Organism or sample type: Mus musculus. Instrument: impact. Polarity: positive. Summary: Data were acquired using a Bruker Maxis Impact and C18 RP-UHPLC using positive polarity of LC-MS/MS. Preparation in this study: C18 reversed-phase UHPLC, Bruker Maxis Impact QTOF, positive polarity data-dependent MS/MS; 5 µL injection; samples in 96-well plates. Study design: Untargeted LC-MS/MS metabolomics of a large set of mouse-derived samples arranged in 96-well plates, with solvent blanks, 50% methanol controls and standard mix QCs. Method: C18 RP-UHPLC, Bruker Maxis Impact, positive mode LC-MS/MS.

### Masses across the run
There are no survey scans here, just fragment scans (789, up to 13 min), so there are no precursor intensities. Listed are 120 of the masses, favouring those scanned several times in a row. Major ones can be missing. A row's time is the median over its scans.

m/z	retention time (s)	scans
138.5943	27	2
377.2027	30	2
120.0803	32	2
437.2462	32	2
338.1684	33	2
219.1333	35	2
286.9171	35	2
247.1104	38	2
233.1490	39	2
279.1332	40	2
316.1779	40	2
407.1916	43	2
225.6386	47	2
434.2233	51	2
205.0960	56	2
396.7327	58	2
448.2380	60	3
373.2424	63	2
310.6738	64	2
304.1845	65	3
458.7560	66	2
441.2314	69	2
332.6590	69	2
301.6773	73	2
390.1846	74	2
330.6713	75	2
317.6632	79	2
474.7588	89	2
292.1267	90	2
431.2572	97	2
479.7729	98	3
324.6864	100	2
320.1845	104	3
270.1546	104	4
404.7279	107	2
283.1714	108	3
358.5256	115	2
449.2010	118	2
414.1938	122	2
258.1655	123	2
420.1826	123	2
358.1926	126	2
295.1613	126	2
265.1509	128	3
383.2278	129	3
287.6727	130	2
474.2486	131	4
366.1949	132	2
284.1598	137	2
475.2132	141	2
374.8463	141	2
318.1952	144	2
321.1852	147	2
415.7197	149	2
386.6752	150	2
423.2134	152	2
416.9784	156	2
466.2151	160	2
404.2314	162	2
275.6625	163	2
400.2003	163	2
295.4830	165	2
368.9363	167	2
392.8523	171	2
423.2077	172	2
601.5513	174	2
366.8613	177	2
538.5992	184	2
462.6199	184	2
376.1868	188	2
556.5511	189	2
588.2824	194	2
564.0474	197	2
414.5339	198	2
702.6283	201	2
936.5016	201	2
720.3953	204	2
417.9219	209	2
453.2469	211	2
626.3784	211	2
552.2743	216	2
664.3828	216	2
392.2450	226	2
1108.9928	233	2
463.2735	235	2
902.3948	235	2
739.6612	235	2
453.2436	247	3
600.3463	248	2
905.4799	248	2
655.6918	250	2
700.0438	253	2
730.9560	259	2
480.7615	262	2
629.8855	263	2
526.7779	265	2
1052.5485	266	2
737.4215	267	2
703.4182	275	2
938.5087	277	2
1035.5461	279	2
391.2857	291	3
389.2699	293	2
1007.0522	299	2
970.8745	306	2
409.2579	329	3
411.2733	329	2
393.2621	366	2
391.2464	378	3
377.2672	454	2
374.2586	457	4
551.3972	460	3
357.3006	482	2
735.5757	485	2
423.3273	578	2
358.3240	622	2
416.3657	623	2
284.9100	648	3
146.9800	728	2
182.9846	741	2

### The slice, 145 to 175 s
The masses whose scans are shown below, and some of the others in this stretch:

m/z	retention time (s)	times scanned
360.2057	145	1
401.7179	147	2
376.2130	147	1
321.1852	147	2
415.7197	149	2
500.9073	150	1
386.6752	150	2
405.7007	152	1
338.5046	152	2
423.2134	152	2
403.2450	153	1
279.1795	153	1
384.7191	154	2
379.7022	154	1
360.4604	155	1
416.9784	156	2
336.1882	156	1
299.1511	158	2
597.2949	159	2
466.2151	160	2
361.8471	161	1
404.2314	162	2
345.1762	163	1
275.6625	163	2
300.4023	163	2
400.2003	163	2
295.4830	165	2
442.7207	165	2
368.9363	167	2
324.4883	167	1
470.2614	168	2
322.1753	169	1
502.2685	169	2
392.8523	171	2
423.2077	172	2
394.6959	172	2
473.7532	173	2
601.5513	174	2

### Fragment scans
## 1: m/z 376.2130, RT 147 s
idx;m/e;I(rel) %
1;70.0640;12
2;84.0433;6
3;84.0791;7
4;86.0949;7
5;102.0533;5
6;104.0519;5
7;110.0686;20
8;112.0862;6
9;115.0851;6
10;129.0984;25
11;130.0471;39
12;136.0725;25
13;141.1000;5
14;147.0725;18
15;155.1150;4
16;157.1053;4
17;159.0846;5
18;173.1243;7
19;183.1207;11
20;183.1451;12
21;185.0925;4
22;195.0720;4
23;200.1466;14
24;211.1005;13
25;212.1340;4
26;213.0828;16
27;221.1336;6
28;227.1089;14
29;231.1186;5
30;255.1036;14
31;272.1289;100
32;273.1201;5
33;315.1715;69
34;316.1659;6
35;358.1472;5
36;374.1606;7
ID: Best ion formula, uncertain: C21H30NO5+. Some main peaks are unassigned, so the spectrum may be mixed.

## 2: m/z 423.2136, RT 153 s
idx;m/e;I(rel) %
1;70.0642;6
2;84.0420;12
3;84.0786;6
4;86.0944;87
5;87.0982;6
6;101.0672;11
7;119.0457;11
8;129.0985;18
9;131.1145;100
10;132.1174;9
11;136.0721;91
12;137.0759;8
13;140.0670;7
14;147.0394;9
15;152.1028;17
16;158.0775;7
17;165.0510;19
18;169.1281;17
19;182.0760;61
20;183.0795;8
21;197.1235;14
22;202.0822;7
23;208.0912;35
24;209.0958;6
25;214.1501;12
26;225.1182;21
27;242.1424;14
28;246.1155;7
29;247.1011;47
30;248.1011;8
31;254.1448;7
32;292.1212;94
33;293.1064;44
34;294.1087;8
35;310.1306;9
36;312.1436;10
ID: Low-mass fragments fit 70.0642 C4H8N+.

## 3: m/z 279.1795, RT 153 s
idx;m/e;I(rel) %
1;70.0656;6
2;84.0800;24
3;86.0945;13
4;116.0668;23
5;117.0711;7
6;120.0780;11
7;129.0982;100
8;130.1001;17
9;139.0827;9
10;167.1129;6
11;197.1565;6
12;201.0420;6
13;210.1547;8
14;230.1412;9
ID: Low-mass fragments fit 84.0800 C5H10N+, 70.0656 C4H8N+. Possible markers: 84.0800 (lysine or pipecolate immonium).

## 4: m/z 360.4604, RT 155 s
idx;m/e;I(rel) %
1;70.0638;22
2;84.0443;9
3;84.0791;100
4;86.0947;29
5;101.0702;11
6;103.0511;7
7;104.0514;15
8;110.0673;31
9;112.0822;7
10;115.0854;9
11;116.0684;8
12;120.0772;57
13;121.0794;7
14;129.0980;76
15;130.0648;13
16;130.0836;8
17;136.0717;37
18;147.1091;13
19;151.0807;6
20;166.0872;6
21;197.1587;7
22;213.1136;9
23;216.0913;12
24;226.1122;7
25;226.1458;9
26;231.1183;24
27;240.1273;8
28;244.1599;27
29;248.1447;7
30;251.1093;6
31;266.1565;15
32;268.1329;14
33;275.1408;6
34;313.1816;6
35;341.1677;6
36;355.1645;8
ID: Low-mass fragments fit 130.0648 C9H8N+, 101.0702 C4H9N2O+, 84.0443 C4H6NO+.

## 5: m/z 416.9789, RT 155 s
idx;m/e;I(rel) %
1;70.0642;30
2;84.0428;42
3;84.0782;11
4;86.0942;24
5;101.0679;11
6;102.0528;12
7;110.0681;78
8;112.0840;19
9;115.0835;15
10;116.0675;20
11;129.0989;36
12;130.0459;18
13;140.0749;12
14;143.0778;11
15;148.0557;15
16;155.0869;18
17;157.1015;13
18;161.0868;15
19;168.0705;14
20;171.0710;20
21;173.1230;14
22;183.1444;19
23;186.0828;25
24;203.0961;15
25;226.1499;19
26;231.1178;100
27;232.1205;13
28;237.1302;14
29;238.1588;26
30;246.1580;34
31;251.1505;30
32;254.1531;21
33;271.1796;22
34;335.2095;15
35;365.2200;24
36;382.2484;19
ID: Low-mass fragments fit 157.1015 C12H13+, 70.0642 C4H8N+. Possible markers: 70.0642 (proline immonium).

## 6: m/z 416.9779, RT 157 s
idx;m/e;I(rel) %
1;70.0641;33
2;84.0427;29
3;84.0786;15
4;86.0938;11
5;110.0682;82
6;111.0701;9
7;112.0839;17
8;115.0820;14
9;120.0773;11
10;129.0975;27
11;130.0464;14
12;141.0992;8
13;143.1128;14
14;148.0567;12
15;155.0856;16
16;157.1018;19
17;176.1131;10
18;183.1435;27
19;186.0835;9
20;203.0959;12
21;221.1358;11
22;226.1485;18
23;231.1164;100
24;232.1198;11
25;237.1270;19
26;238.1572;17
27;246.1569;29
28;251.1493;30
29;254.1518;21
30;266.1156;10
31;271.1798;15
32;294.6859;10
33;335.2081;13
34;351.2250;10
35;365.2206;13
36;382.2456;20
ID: Low-mass fragments fit 157.1018 C12H13+, 155.0856 C12H11+.

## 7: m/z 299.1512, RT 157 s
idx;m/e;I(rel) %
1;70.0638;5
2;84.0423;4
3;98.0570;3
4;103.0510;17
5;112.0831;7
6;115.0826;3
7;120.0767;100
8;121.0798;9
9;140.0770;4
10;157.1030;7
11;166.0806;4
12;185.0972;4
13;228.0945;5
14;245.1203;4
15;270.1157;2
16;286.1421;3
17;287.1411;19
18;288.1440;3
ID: Ranked ion formulas (unconfirmed): C16H19N4O2+, score 0.19.

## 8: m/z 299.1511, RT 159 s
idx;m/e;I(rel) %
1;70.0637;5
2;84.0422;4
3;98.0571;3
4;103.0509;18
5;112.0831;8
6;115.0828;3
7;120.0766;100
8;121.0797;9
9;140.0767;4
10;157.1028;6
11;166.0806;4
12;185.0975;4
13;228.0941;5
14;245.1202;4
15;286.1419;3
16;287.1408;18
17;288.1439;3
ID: Ranked ion formulas (unconfirmed): C16H19N4O2+, score 0.13.

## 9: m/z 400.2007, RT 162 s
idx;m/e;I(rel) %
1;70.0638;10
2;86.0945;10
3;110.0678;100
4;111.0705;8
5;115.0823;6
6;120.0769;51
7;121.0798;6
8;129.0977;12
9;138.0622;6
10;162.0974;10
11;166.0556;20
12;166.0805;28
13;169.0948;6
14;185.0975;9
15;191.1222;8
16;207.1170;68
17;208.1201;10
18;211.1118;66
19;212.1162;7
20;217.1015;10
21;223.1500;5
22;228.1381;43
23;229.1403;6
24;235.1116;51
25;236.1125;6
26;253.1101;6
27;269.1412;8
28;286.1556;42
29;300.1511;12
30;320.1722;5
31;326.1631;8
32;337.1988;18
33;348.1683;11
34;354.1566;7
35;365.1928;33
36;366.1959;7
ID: Best ion formula, uncertain: C20H26N5O4+. The call may need more than this one scan.
Annotated peaks:
- 207.1170 = C16H15+ (C4H11N5O4 lost)
- 211.1118 = C15H15O+ (C5H11N5O3 lost)
- 217.1015 = C17H13+ (C3H13N5O4 lost)
- 228.1381 = C15H18NO+ (C5H8N4O3 lost)
- 235.1116 = C17H15O+ (C3H11N5O3 lost)
- 286.1556 = C16H20N3O2+ (C4H6N2O2 lost)
- 320.1722 = C15H22N5O3+ (C5H4O lost)
- 348.1683 = C16H22N5O4+ (C4H4 lost)
- 354.1566 = C18H20N5O3+ (C2H6O lost)
Chance of each structure for C20H25N5O4 [M+H]+:
- NC(Cc1cnc[nH]1)C(=O)N1CCCC1C(=O)NC(Cc1ccccc1)C(=O)O, p=28%
- something else, p=72%

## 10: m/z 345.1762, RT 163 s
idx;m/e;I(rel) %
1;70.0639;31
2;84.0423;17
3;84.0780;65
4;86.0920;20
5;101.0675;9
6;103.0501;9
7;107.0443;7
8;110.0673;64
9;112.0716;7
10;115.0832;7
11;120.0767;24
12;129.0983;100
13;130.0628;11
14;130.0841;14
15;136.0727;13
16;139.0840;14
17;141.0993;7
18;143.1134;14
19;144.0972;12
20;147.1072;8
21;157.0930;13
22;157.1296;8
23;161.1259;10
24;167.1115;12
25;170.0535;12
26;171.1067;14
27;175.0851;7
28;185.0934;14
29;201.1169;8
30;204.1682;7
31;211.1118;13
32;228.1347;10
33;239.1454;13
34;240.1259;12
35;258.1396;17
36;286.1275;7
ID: Low-mass fragments fit 103.0501 C3H7N2O2+.

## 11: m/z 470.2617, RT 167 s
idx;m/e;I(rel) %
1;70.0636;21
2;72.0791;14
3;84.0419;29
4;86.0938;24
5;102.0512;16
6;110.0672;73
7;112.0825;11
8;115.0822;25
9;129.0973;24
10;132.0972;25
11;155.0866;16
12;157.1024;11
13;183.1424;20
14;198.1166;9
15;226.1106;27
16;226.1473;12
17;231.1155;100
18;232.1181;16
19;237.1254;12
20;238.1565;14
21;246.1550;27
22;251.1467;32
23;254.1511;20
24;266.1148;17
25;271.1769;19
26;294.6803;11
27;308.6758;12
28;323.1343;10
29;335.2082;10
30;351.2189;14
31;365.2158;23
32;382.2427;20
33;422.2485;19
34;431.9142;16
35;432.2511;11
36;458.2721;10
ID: Best ion formula, uncertain: C21H36N5O7+. The call may need more than this one scan.

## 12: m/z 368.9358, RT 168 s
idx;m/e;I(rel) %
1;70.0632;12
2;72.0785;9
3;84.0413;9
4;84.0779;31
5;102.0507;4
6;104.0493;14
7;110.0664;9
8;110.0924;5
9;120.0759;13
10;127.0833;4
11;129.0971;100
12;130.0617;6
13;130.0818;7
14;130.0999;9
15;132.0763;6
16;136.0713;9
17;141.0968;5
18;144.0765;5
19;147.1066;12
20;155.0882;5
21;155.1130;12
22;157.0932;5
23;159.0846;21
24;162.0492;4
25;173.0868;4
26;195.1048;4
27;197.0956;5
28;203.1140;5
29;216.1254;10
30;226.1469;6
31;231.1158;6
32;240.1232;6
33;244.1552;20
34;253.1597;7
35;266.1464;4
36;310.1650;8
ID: Low-mass fragments fit 144.0765 C5H10N3O2+, 104.0493 C7H6N+.

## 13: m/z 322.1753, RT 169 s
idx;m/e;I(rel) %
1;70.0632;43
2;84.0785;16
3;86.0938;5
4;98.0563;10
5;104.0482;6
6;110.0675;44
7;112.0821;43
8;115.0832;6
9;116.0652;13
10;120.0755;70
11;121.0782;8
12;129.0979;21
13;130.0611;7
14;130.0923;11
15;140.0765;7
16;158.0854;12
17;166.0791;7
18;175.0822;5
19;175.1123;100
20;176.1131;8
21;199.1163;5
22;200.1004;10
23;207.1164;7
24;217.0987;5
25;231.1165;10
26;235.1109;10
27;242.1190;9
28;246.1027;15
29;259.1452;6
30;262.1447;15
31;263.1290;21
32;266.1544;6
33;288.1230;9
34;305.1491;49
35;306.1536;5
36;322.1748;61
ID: Best ion formula, uncertain: C16H24N3O4+. A better scan would help confirm this.

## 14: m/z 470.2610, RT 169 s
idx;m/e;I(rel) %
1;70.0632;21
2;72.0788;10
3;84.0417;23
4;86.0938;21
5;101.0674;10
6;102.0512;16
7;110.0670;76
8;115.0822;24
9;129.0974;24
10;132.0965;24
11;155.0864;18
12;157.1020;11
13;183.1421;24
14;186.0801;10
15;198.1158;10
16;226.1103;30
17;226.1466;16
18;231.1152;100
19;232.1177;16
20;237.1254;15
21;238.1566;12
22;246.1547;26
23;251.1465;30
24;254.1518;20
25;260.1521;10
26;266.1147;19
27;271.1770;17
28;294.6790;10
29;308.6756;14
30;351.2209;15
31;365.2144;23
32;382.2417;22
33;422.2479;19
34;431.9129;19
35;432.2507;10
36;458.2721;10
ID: Best ion formula, uncertain: C21H36N5O7+. The call may need more than this one scan.

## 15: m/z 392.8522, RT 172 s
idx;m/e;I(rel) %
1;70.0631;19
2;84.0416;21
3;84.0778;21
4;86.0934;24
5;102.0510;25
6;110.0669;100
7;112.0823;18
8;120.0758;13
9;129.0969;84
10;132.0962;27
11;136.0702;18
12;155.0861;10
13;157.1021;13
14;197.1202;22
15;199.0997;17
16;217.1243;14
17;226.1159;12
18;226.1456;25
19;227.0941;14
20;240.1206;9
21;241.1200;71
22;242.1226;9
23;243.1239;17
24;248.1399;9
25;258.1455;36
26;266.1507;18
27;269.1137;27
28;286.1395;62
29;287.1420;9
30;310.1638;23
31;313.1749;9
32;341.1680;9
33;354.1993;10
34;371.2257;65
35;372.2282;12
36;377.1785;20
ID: Low-mass fragments fit 157.1021 C12H13+, 155.0861 C12H11+.

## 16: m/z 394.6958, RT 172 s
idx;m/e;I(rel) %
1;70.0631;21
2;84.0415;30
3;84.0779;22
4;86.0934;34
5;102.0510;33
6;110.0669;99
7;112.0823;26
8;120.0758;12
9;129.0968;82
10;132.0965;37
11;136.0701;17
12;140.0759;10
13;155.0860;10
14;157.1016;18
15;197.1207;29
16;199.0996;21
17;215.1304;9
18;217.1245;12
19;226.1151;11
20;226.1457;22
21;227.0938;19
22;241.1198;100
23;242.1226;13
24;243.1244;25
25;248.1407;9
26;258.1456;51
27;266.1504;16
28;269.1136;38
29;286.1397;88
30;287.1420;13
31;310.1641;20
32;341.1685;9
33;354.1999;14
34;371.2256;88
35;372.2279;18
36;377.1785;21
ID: Low-mass fragments fit 157.1016 C12H13+, 155.0860 C12H11+.

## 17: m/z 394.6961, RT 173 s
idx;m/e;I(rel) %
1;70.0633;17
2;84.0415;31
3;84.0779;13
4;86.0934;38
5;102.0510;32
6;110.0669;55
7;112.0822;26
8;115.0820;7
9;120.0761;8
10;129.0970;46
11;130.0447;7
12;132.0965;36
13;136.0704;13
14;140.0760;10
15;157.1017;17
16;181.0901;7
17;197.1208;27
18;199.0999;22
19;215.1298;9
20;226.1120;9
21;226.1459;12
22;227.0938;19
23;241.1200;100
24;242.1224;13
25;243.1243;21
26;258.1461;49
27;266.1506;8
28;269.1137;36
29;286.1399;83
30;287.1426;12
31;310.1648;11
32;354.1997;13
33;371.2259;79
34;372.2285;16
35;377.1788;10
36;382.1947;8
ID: Low-mass fragments fit 157.1017 C12H13+.

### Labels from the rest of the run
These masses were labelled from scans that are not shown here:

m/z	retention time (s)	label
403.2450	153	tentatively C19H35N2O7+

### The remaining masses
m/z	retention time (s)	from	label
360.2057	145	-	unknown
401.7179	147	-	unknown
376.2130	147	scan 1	tentatively C21H30NO5+ (the spectrum may be mixed)
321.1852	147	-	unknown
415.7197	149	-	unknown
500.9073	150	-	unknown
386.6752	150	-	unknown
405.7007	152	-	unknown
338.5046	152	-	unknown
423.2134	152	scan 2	unknown
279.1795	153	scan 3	unknown
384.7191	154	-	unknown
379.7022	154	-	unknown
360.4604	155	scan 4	unknown
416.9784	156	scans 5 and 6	unknown
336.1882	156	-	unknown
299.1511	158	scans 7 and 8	unknown
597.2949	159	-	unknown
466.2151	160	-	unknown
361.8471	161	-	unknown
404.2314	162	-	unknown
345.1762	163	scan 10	unknown
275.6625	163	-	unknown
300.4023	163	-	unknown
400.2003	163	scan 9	tentatively C20H26N5O4+
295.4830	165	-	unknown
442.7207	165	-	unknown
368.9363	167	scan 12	unknown
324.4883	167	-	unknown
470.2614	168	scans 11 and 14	tentatively C21H36N5O7+
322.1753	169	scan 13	tentatively C16H24N3O4+
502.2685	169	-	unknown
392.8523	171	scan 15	unknown
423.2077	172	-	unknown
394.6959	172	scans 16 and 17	unknown
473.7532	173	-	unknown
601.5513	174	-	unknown